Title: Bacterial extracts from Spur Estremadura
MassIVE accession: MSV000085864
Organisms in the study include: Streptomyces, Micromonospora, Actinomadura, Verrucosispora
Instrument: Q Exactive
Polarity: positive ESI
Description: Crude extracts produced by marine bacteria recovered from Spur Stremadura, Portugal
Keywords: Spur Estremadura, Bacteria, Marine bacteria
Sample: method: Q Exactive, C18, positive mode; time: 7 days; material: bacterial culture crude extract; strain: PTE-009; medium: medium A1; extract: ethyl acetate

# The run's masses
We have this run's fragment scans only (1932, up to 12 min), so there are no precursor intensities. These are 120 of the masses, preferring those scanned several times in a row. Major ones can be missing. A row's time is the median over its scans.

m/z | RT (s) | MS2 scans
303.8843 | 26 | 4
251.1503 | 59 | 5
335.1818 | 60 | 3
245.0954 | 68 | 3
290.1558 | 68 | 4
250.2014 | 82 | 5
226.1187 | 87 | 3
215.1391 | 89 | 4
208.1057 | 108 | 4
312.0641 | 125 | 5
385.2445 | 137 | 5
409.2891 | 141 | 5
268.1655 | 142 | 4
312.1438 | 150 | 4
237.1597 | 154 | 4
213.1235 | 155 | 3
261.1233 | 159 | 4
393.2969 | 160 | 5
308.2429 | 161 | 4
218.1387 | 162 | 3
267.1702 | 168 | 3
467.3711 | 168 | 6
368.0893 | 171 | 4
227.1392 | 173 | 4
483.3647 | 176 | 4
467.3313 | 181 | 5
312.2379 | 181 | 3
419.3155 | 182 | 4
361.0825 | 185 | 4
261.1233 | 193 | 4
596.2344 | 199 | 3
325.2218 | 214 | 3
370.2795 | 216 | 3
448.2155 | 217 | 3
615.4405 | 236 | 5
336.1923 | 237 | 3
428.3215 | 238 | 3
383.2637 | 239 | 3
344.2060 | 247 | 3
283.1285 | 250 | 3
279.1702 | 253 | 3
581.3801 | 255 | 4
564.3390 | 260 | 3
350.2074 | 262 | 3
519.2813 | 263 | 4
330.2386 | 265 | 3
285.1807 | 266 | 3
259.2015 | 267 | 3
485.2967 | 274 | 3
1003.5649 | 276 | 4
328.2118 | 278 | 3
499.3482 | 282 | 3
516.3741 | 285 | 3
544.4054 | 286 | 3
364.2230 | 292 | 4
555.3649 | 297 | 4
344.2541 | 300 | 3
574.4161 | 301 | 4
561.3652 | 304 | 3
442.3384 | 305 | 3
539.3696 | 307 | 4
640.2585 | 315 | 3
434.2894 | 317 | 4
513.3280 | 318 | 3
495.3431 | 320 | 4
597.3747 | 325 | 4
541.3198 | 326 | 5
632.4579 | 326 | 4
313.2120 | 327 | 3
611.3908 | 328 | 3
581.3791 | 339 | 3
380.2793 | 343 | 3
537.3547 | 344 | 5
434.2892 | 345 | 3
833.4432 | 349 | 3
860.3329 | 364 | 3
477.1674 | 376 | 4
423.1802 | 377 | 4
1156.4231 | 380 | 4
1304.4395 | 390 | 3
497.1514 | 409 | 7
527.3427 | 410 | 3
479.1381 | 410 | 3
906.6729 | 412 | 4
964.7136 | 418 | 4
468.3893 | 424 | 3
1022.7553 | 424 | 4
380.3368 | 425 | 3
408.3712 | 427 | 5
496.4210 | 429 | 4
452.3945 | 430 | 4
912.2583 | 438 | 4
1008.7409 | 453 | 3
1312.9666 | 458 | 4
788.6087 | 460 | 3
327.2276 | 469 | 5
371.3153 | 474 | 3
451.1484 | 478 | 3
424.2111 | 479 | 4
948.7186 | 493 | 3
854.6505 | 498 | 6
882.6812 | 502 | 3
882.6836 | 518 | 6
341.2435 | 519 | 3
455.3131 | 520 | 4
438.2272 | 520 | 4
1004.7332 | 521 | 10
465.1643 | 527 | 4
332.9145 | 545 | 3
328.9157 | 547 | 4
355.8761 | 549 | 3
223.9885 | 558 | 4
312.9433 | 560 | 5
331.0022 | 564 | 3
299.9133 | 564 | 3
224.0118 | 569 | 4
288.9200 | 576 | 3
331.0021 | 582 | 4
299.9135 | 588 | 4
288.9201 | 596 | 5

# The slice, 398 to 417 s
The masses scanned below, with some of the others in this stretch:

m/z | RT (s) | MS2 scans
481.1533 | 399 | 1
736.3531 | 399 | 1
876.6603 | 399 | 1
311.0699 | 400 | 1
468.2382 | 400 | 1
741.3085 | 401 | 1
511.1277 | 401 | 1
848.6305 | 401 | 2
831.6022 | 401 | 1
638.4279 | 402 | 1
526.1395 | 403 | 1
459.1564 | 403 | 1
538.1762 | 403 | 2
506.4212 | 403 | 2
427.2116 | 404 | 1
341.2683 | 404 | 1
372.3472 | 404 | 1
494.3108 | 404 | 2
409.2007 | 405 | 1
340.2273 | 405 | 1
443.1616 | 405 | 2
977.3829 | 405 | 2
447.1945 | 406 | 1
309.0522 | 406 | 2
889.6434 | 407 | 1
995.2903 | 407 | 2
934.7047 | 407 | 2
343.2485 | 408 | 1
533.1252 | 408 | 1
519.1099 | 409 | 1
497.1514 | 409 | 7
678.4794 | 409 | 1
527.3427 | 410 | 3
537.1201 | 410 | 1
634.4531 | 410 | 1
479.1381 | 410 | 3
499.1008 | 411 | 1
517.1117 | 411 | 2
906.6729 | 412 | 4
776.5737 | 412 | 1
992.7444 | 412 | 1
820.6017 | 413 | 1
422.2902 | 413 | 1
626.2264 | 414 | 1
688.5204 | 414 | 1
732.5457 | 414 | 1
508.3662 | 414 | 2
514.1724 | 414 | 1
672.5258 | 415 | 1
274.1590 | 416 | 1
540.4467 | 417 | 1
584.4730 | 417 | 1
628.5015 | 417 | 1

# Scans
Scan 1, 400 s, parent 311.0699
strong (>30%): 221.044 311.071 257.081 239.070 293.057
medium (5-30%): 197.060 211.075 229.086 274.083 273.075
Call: Best ion formula, uncertain: C15H16ClO5+.
Peak assignments: 311.071 C15H16ClO5+ (precursor); 293.057 C15H14ClO4+ (loss of H2O); 257.081 C15H13O4+; 229.086 C14H13O3+ (loss of CH3ClO2); 221.044 C11H9O5+ (loss of C4H7Cl); 211.075 C14H11O2+

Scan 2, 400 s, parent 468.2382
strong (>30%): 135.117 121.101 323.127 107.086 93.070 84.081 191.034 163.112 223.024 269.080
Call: Best ion formula, uncertain: C27H34NO6+.
Peak assignments: 323.127 C20H19O4+; 269.080 C16H13O4+; 223.024 C10H7O6+; 191.034 C10H7O4+; 163.112 C11H15O+; 135.117 C10H15+; 121.101 C9H13+; 107.086 C8H11+; 93.070 C7H9+; 84.081 C5H10N+

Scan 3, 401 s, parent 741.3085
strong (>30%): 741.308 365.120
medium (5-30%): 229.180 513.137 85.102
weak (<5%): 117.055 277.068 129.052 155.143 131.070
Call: Ion C37H50NaO14+, likely [M+Na]+ of C37H50O14; structure open.
Peak assignments: 741.308 C37H50NaO14+ (precursor); 229.180 C13H25O3+; 155.143 C10H19O+; 131.070 C6H11O3+; 129.052 C4H10NaO3+; 117.055 C5H9O3+; 85.102 C6H13+

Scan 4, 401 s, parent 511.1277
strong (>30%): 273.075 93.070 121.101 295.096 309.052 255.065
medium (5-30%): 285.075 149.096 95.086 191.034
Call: Candidate ion formulas, none certain: C23H27O11S+, score 0.33.

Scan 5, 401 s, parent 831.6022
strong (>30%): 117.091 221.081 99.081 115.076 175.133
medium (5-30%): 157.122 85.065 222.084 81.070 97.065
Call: [M+H]+ of C42H86O15; best candidate, uncertain: CC(O)COC(C)COC(C)COC(C)COC(C)COC(C)COC(C)COC(C)COC(C)COC(C)COC(C)COC(C)COC(C)COC(C)CO. Class: Organooxygen compounds. A better scan would help confirm this.
Structure candidates for C42H86O15 [M+H]+, most likely first: CC(O)COC(C)COC(C)COC(C)COC(C)COC(C)COC(C)COC(C)COC(C)COC(C)COC(C)COC(C)COC(C)COC(C)CO (68%); OCCCOCCCOCCCOCCCOCCCOCCCOCCCOCCCOCCCOCCCOCCCOCCCOCCCOCCCO (3%); something else (29%)
Peak assignments: 221.081 C12H13O4+; 175.133 C9H19O3+; 157.122 C9H17O2+; 117.091 C6H13O2+; 115.076 C6H11O2+; 99.081 C6H11O+; 97.065 C6H9O+; 85.065 C5H9O+; 81.070 C6H9+

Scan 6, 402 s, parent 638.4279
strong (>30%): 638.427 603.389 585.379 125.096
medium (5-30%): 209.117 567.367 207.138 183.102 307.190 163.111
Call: Mass differences fit H2O + NH3 to 603.389. Candidate ion formulas, none certain: C35H60NO9+, score 0.12.

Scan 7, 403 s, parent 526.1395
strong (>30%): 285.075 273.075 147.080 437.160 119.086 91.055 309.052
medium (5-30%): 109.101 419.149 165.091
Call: Unknown.

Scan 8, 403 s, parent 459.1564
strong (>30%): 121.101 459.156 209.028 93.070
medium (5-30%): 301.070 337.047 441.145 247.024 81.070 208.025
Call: Best ion formula, uncertain: C26H28KO5+. This ion alone may not settle the call.
Peak assignments: 459.156 C26H28KO5+ (precursor); 441.145 C26H26KO4+ (loss of H2O); 337.047 C17H14KO5+; 121.101 C9H13+; 93.070 C7H9+; 81.070 C6H9+

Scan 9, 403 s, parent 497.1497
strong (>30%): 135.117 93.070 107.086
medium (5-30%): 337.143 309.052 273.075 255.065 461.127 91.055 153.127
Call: Mass differences fit 2 H2O to 461.127. Candidate ion formulas, none certain: C24H25N4O6S+, score 0.09.

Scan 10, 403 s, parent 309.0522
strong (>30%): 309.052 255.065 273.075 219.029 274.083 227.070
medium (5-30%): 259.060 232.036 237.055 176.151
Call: Tentatively 3-chloro-6,8-dihydroxy-8-alpha-lapachone, CC1(C)OC2=C(CC1Cl)C(=O)c1c(O)cc(O)cc1C2=O or a related isomer (C15H13ClO5, [M+H]+).
Structure candidates for C15H13ClO5 [M+H]+, most likely first: 3-chloro-6,8-dihydroxy-8-alpha-lapachone, CC1(C)OC2=C(CC1Cl)C(=O)c1c(O)cc(O)cc1C2=O (19%); CC1(Cl)CC2=C(CC1O)C(=O)c1c(O)ccc(O)c1C2=O (3%); something else (78%)
Peak assignments: 309.052 C15H14ClO5+ (precursor); 273.075 C15H13O5+ (loss of HCl); 259.060 C14H11O5+ (loss of CH3Cl); 255.065 C15H11O4+; 227.070 C14H11O3+ (loss of CH3ClO2); 219.029 C11H7O5+ (loss of C4H7Cl)

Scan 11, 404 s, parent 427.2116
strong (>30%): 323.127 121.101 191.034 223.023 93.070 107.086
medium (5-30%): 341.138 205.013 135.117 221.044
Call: Best ion formula, uncertain: C25H31O6+.
Peak assignments: 341.138 C20H21O5+ (loss of C5H10O); 323.127 C20H19O4+; 223.023 C10H7O6+; 221.044 C11H9O5+; 191.034 C10H7O4+; 135.117 C10H15+; 121.101 C9H13+; 107.086 C8H11+; 93.070 C7H9+

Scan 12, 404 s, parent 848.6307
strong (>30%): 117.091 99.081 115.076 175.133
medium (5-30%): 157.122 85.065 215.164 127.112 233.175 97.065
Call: Appears at about the same time as scan 5, and the two masses fit one molecule, C42H86O15, as [M+H]+ there and [M+NH4]+ here. [M+NH4]+ of C42H86O15; best candidate, uncertain: CC(O)COC(C)COC(C)COC(C)COC(C)COC(C)COC(C)COC(C)COC(C)COC(C)COC(C)COC(C)COC(C)COC(C)CO. Class: Organooxygen compounds.
Structure candidates for C42H86O15 [M+NH4]+, most likely first: CC(O)COC(C)COC(C)COC(C)COC(C)COC(C)COC(C)COC(C)COC(C)COC(C)COC(C)COC(C)COC(C)COC(C)CO (54%); OCCCOCCCOCCCOCCCOCCCOCCCOCCCOCCCOCCCOCCCOCCCOCCCOCCCOCCCO (8%); something else (38%)
Peak assignments: 233.175 C12H25O4+; 215.164 C12H23O3+; 175.133 C9H19O3+; 157.122 C9H17O2+; 127.112 C8H15O+; 117.091 C6H13O2+; 115.076 C6H11O2+; 99.081 C6H11O+; 97.065 C6H9O+; 85.065 C5H9O+

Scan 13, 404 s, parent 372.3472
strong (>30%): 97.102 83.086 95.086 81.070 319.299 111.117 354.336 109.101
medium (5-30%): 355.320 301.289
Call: The ion is C22H46NO3+.
Peak assignments: 355.320 C22H43O3+ (loss of NH3); 354.336 C22H44NO2+ (loss of H2O); 319.299 C22H39O+ (loss of 2 H2O + NH3); 301.289 C22H37+; 111.117 C8H15+; 109.101 C8H13+; 97.102 C7H13+; 95.086 C7H11+; 83.086 C6H11+; 81.070 C6H9+

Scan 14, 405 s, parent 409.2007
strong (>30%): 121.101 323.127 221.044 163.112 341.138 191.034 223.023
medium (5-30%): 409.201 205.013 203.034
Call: Best ion formula, uncertain: C25H29O5+.
Peak assignments: 409.201 C25H29O5+ (precursor); 341.138 C20H21O5+ (loss of C5H8); 323.127 C20H19O4+ (loss of C5H10O); 221.044 C11H9O5+; 203.034 C11H7O4+; 191.034 C10H7O4+; 163.112 C11H15O+; 121.101 C9H13+

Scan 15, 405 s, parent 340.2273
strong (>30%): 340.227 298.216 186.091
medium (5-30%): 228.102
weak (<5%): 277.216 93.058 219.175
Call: Best ion formula, uncertain: C22H30NO2+.
Structure candidates for C22H29NO2 [M+H]+, most likely first: [3-ethyl-2-[(E)-non-1-enyl]quinolin-4-yl] acetate, CCCCCCCC=Cc1nc2ccccc2c(OC(C)=O)c1CC (17%); [3-ethyl-2-[(E)-non-2-enyl]quinolin-4-yl] acetate, CCCCCCC=CCc1nc2ccccc2c(OC(C)=O)c1CC (9%); something else (74%)
Peak assignments: 340.227 C22H30NO2+ (precursor); 298.216 C20H28NO+ (loss of C2H2O); 228.102 C14H14NO2+; 186.091 C12H12NO+

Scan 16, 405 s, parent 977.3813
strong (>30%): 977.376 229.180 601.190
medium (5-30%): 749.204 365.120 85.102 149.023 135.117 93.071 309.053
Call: Best ion formula, uncertain: C49H62NaO19+. This ion alone may not settle the call.
Peak assignments: 977.376 C49H62NaO19+ (precursor); 229.180 C13H25O3+; 149.023 C8H5O3+; 93.071 C7H9+; 85.102 C6H13+

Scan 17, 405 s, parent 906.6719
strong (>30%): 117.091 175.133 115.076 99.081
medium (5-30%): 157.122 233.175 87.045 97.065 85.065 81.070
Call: Likely CC(O)COC(C)COC(C)COC(C)COC(C)COC(C)COC(C)COC(C)COC(C)COC(C)COC(C)COC(C)COC(C)COC(C)COC(C)CO (C45H92O16, [M+NH4]+). Class: Organooxygen compounds.
Structure candidates for C45H92O16 [M+NH4]+, most likely first: CC(O)COC(C)COC(C)COC(C)COC(C)COC(C)COC(C)COC(C)COC(C)COC(C)COC(C)COC(C)COC(C)COC(C)COC(C)CO (76%); something else (24%)
Peak assignments: 233.175 C12H25O4+; 175.133 C9H19O3+; 157.122 C9H17O2+; 117.091 C6H13O2+; 115.076 C6H11O2+; 99.081 C6H11O+; 97.065 C6H9O+; 87.045 C4H7O2+; 85.065 C5H9O+; 81.070 C6H9+

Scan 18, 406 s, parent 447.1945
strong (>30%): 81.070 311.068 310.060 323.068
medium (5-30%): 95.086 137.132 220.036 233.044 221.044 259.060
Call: Candidate ion formulas, none certain: C24H32O6P+, score 0.16; C23H31N2O5S+, score 0.10.

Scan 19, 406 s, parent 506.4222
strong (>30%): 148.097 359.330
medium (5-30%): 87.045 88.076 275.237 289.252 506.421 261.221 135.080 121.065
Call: Candidate ion formulas, none certain: C31H56NO4+, score 0.62. Under C31H56NO4+: assigned ions: 359.330 C25H43O+, 289.252 C20H33O+, 275.237 C19H31O+, 261.221 C18H29O+, 148.097 C6H14NO3+, 135.080 C9H11O+, 121.065 C8H9O+, 88.076 C4H10NO+, 87.045 C4H7O2+.

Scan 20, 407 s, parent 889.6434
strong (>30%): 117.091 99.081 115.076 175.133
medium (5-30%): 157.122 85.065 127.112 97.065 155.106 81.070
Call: The ion is C45H93O16+. Class: Organooxygen compounds.
Peak assignments: 175.133 C9H19O3+; 157.122 C9H17O2+; 155.106 C9H15O2+; 127.112 C8H15O+; 117.091 C6H13O2+; 115.076 C6H11O2+; 99.081 C6H11O+; 97.065 C6H9O+; 85.065 C5H9O+; 81.070 C6H9+

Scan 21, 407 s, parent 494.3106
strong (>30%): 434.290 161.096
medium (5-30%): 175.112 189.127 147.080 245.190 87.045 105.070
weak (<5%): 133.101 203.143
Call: The ion is C27H44NO7+.
Peak assignments: 434.290 C25H40NO5+ (loss of C2H4O2); 245.190 C17H25O+; 203.143 C14H19O+; 189.127 C13H17O+; 175.112 C12H15O+; 161.096 C11H13O+; 147.080 C10H11O+; 133.101 C10H13+; 105.070 C8H9+; 87.045 C4H7O2+

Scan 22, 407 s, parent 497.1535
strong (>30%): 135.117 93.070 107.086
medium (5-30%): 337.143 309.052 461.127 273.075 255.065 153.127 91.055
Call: Candidate ion formulas, none certain: C29H25N2O4S+, score 0.19.

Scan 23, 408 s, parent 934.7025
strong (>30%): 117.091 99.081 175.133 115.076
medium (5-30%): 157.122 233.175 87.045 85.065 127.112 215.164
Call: Best ion formula, uncertain: C47H100NO16+.
Peak assignments: 233.175 C12H25O4+; 215.164 C12H23O3+; 175.133 C9H19O3+; 157.122 C9H17O2+; 127.112 C8H15O+; 117.091 C6H13O2+; 115.076 C6H11O2+; 99.081 C6H11O+; 87.045 C4H7O2+; 85.065 C5H9O+

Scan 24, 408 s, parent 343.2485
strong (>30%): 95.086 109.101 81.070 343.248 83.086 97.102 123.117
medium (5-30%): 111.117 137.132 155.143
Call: The ion is C19H35O5+.
Peak assignments: 343.248 C19H35O5+ (precursor); 155.143 C10H19O+; 137.132 C10H17+; 123.117 C9H15+; 111.117 C8H15+; 109.101 C8H13+; 97.102 C7H13+; 95.086 C7H11+; 83.086 C6H11+; 81.070 C6H9+

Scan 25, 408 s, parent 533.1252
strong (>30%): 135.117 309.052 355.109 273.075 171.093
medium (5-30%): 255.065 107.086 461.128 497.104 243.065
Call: [M+H]+ of C25H31Cl3O6; best candidate, uncertain: Napyradiomycin B4, CC1(O)CCC(Cl)C(C)(C)C1CC12OC(C)(C)C(Cl)CC1(Cl)C(=O)c1c(O)cc(O)cc1C2=O.
Structure candidates for C25H31Cl3O6 [M+H]+, most likely first: Napyradiomycin B4, CC1(O)CCC(Cl)C(C)(C)C1CC12OC(C)(C)C(Cl)CC1(Cl)C(=O)c1c(O)cc(O)cc1C2=O (69%); something else (31%)
Peak assignments: 497.104 C25H28Cl3O4+ (loss of 2 H2O); 355.109 C15H25Cl2O5+; 309.052 C15H14ClO5+; 273.075 C15H13O5+; 171.093 C10H16Cl+; 135.117 C10H15+; 107.086 C8H11+

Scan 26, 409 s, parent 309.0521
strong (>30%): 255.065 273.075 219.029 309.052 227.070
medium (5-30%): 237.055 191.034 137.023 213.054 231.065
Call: Tentatively 3-chloro-6,8-dihydroxy-8-alpha-lapachone, CC1(C)OC2=C(CC1Cl)C(=O)c1c(O)cc(O)cc1C2=O or a related isomer (C15H13ClO5, [M+H]+).
Structure candidates for C15H13ClO5 [M+H]+, most likely first: 3-chloro-6,8-dihydroxy-8-alpha-lapachone, CC1(C)OC2=C(CC1Cl)C(=O)c1c(O)cc(O)cc1C2=O (19%); CC1(Cl)CC2=C(CC1O)C(=O)c1c(O)ccc(O)c1C2=O (3%); something else (78%)
Peak assignments: 309.052 C15H14ClO5+ (precursor); 273.075 C15H13O5+ (loss of HCl); 255.065 C15H11O4+; 231.065 C13H11O4+ (loss of C2H3ClO); 227.070 C14H11O3+ (loss of CH3ClO2); 219.029 C11H7O5+ (loss of C4H7Cl); 213.054 C13H9O3+ (loss of C2H5ClO2); 191.034 C10H7O4+; 137.023 C7H5O3+

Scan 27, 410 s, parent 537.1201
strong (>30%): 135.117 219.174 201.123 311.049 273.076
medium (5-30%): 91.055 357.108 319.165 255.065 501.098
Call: Mass differences fit 2 H2O to 501.098. Candidate ion formulas, none certain: C19H25N2O16+, score 0.21.

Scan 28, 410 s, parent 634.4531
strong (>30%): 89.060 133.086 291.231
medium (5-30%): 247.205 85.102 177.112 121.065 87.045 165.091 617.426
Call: Putatively Nonoxynol-9 (C33H60O10, [M+NH4]+): CCCCCCCCCc1ccc(OCCOCCOCCOCCOCCOCCOCCOCCOCCO)cc1 Stereochemistry is not determined.
Peak assignments: 617.426 C33H61O10+ (loss of NH3); 291.231 C19H31O2+ from *CCOCCOc1ccc(CCCCCCCCC)cc1; 247.205 C17H27O+ from *CCOc1ccc(CCCCCCCCC)cc1; 177.112 C8H17O4+ from *CCOCCOCCOCCO; 165.091 C10H13O2+; 133.086 C6H13O3+ from *CCOCCOCCO; 121.065 C8H9O+; 89.060 C4H9O2+ from *CCOCCO; 87.045 C4H7O2+; 85.102 C6H13+ from *CCCCCC

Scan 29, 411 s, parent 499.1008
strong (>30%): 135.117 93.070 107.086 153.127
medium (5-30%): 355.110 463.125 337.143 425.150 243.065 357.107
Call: Mass differences fit HCl to 463.125.

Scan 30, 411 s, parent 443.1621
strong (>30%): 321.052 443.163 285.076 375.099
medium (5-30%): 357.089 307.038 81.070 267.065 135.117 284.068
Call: Mass differences fit C5H8 to 375.099. Candidate ion formulas, none certain: C24H28O6P+, score 0.39; C23H27N2O5S+, score 0.12; C26H23N2O5+, score 0.10.

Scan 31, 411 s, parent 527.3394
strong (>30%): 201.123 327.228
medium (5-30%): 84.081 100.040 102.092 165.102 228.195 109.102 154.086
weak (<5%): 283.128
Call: Ion C26H47N4O7+, likely [M+H]+ of C26H46N4O7; structure open.
Peak assignments: 228.195 C13H26NO2+; 201.123 C9H17N2O3+; 165.102 C9H13N2O+; 154.086 C8H12NO2+; 109.102 C8H13+; 102.092 C5H12NO+; 100.040 C4H6NO2+; 84.081 C5H10N+

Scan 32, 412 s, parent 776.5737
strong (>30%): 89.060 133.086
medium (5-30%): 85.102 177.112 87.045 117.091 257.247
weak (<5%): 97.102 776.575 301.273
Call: Ion C38H82NO14+, likely [M+NH4]+ of C38H78O14; structure open. Class: Organooxygen compounds.
Peak assignments: 776.575 C38H82NO14+ (precursor); 257.247 C16H33O2+; 177.112 C8H17O4+; 133.086 C6H13O3+; 117.091 C6H13O2+; 97.102 C7H13+; 89.060 C4H9O2+; 87.045 C4H7O2+; 85.102 C6H13+

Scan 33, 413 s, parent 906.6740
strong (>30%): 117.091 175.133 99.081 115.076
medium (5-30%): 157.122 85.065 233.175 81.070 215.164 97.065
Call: Ion C45H96NO16+, likely [M+NH4]+ of C45H92O16; structure open. Class: Organooxygen compounds.
Structure candidates for C45H92O16 [M+NH4]+, most likely first: CC(O)COC(C)COC(C)COC(C)COC(C)COC(C)COC(C)COC(C)COC(C)COC(C)COC(C)COC(C)COC(C)COC(C)COC(C)CO (47%); OCCCOCCCOCCCOCCCOCCCOCCCOCCCOCCCOCCCOCCCOCCCOCCCOCCCOCCCOCCCO (in silico) (3%); something else (50%)
Peak assignments: 233.175 C12H25O4+; 215.164 C12H23O3+; 175.133 C9H19O3+; 157.122 C9H17O2+; 117.091 C6H13O2+; 115.076 C6H11O2+; 99.081 C6H11O+; 97.065 C6H9O+; 85.065 C5H9O+; 81.070 C6H9+

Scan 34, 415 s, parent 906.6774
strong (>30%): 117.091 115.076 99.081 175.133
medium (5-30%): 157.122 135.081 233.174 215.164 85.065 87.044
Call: Likely CC(O)COC(C)COC(C)COC(C)COC(C)COC(C)COC(C)COC(C)COC(C)COC(C)COC(C)COC(C)COC(C)COC(C)COC(C)CO (C45H92O16, [M+NH4]+). Class: Organooxygen compounds.
Structure candidates for C45H92O16 [M+NH4]+, most likely first: CC(O)COC(C)COC(C)COC(C)COC(C)COC(C)COC(C)COC(C)COC(C)COC(C)COC(C)COC(C)COC(C)COC(C)COC(C)CO (74%); something else (26%)
Peak assignments: 233.174 C12H25O4+; 215.164 C12H23O3+; 175.133 C9H19O3+; 157.122 C9H17O2+; 135.081 C9H11O+; 117.091 C6H13O2+; 115.076 C6H11O2+; 99.081 C6H11O+; 87.044 C4H7O2+; 85.065 C5H9O+

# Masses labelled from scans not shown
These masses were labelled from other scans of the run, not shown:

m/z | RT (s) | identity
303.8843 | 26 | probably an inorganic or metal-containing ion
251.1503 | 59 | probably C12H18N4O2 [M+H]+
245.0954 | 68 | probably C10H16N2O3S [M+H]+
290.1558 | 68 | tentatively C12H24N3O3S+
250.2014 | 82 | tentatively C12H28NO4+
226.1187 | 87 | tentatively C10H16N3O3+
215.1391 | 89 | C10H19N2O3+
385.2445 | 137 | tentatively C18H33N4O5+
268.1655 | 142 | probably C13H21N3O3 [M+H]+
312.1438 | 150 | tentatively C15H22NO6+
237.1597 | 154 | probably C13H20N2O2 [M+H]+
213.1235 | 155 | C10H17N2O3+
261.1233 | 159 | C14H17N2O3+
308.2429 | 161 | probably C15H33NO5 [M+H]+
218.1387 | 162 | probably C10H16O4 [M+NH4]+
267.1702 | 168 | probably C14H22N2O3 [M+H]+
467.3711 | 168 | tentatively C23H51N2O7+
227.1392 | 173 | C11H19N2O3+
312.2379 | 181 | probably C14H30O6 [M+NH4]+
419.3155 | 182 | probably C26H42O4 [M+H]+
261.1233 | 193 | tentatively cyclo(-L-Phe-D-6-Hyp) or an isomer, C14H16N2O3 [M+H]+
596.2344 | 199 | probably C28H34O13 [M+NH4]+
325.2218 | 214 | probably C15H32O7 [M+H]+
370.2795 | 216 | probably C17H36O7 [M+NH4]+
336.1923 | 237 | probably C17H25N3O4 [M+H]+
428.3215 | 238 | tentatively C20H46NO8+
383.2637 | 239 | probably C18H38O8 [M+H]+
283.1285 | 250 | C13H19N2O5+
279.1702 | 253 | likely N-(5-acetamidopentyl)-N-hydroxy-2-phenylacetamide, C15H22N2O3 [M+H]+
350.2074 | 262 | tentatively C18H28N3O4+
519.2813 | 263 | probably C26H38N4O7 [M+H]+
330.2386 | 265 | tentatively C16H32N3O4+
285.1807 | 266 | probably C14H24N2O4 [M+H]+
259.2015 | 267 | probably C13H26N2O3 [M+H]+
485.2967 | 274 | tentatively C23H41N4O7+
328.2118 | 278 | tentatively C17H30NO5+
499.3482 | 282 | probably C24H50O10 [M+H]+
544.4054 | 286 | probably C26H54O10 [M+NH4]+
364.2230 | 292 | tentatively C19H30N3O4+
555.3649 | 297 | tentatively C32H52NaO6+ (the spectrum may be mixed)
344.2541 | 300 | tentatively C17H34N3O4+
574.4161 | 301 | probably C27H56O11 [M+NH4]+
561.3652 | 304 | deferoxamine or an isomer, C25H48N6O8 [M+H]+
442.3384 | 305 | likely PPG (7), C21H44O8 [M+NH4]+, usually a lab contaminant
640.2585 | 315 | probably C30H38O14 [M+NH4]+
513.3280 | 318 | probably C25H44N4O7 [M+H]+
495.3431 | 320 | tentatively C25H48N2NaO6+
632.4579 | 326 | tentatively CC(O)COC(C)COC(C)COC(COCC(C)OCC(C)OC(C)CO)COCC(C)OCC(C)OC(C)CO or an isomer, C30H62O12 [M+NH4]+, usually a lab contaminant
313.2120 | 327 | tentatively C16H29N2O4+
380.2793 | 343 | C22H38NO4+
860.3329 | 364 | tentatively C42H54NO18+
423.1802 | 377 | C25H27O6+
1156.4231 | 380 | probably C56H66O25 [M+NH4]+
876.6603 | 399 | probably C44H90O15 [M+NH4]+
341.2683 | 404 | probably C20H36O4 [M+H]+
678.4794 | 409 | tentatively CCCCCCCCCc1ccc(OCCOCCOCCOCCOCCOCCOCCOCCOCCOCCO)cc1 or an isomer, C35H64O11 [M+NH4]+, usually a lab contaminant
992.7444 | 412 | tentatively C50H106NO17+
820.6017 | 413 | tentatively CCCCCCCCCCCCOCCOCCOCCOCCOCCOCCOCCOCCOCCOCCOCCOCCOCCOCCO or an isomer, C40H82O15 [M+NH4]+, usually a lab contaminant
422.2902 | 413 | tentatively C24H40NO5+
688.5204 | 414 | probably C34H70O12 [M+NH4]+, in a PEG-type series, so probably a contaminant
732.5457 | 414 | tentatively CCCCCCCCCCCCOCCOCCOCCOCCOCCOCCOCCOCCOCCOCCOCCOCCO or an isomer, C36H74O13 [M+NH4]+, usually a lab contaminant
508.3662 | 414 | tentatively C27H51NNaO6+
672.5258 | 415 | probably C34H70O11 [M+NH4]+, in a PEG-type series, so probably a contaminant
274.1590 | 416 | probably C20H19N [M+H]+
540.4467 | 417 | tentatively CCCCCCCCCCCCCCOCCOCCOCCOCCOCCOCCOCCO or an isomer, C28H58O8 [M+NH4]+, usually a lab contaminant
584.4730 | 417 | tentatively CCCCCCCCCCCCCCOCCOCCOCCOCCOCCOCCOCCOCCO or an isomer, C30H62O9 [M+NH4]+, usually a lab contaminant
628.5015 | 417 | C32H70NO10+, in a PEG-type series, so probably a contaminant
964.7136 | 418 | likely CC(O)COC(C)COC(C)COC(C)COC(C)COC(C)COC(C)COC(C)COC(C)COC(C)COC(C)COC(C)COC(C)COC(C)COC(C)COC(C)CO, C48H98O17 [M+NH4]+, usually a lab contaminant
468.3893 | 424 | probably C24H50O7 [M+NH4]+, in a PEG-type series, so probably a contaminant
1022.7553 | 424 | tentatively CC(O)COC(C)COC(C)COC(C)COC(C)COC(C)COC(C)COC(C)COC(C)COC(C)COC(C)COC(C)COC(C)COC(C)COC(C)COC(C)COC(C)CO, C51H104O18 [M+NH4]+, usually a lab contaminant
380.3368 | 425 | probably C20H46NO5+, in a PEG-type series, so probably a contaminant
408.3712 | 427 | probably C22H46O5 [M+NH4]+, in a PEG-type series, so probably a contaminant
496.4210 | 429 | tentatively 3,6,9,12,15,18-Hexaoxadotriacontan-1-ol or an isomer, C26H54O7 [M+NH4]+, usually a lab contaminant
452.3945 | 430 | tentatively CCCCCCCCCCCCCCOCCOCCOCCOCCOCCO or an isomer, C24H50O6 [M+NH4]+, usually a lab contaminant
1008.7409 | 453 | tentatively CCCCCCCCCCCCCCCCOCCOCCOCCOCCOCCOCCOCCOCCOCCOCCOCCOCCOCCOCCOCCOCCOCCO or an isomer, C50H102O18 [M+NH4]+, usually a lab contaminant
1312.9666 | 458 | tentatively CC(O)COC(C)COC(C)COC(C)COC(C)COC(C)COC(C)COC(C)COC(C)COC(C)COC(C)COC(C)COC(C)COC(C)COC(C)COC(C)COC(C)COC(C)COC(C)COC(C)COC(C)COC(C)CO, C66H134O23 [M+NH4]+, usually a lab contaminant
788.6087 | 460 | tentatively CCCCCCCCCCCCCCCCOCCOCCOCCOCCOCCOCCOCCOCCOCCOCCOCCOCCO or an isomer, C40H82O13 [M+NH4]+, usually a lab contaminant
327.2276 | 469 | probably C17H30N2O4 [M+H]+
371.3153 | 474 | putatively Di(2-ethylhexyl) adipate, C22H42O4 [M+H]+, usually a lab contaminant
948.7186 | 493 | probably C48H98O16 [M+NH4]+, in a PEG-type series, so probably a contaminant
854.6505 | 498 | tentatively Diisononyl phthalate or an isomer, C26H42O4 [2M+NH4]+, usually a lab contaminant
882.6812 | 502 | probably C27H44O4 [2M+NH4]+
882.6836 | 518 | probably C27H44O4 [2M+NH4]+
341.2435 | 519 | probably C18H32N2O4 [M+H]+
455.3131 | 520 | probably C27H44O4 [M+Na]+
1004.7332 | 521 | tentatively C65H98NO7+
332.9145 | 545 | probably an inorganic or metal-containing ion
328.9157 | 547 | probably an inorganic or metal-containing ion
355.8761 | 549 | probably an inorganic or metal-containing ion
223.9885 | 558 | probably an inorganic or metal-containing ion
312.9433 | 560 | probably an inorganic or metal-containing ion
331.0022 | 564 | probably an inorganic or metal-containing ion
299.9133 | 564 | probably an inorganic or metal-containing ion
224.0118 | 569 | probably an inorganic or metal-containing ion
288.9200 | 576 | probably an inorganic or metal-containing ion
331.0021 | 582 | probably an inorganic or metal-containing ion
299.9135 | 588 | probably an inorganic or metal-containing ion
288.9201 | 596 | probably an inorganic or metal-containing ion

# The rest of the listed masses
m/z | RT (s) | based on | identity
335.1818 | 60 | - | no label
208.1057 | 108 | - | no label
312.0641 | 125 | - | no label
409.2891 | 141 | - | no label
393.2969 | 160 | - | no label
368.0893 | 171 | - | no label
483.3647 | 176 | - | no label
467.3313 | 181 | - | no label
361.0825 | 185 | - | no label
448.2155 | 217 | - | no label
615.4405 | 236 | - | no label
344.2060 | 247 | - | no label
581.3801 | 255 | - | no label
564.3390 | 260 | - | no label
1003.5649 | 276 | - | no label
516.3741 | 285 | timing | probably [M+NH4]+ of the molecule that gives 499.3482 (C24H50O10)
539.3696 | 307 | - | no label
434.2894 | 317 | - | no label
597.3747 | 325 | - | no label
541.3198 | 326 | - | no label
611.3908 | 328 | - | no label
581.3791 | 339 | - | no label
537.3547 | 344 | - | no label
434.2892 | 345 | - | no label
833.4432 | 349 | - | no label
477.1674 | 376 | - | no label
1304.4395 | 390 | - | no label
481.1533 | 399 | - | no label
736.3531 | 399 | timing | probably [M+NH4]+ of the molecule that gives 741.3085 (C37H50O14)
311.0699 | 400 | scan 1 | tentatively C15H16ClO5+
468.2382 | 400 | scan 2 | tentatively C27H34NO6+
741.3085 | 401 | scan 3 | probably C37H50O14 [M+Na]+
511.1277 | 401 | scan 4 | no label
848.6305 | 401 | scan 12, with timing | probably [M+NH4]+ of the molecule that gives 831.6022 (C42H86O15), usually a lab contaminant
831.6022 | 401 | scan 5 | tentatively CC(O)COC(C)COC(C)COC(C)COC(C)COC(C)COC(C)COC(C)COC(C)COC(C)COC(C)COC(C)COC(C)COC(C)CO, C42H86O15 [M+H]+, usually a lab contaminant
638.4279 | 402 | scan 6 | no label
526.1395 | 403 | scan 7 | no label
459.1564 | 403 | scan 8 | tentatively C26H28KO5+
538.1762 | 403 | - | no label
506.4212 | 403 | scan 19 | no label
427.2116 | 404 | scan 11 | tentatively C25H31O6+
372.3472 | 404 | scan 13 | C22H46NO3+
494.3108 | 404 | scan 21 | C27H44NO7+
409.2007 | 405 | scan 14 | tentatively C25H29O5+
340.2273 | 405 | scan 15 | tentatively C22H30NO2+
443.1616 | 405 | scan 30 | no label
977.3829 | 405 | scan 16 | tentatively C49H62NaO19+
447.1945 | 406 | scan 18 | no label
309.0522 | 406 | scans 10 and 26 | tentatively 3-chloro-6,8-dihydroxy-8-alpha-lapachone or an isomer, C15H13ClO5 [M+H]+
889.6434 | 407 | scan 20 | C45H93O16+
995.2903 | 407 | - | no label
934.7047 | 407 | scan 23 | tentatively C47H100NO16+
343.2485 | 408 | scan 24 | C19H35O5+
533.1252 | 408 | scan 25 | tentatively Napyradiomycin B4, C25H31Cl3O6 [M+H]+
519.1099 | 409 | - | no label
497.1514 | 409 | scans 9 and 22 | no label
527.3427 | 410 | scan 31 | probably C26H46N4O7 [M+H]+
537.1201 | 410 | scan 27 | no label
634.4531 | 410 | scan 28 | putatively Nonoxynol-9, C33H60O10 [M+NH4]+, usually a lab contaminant
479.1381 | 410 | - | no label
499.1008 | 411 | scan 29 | no label
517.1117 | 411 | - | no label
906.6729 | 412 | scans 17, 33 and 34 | likely CC(O)COC(C)COC(C)COC(C)COC(C)COC(C)COC(C)COC(C)COC(C)COC(C)COC(C)COC(C)COC(C)COC(C)COC(C)CO, C45H92O16 [M+NH4]+, usually a lab contaminant
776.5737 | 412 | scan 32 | probably C38H78O14 [M+NH4]+, in a PEG-type series, so probably a contaminant
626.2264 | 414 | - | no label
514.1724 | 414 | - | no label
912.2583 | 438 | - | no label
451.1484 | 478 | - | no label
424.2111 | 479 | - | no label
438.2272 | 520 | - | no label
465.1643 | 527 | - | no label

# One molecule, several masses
- At 282 s, 2 masses probably come from one molecule, C24H50O10: 499.3482 [M+H]+ and 516.3741 [M+NH4]+.
- At 401 s, 2 masses probably come from one molecule, C37H50O14: 741.3085 [M+Na]+ and 736.3531 [M+NH4]+.
- At 401 s, 2 masses probably come from one molecule, tentatively CC(O)COC(C)COC(C)COC(C)COC(C)COC(C)COC(C)COC(C)COC(C)COC(C)COC(C)COC(C)COC(C)COC(C)CO (C42H86O15), usually a lab contaminant: 831.6022 [M+H]+ and 848.6305 [M+NH4]+.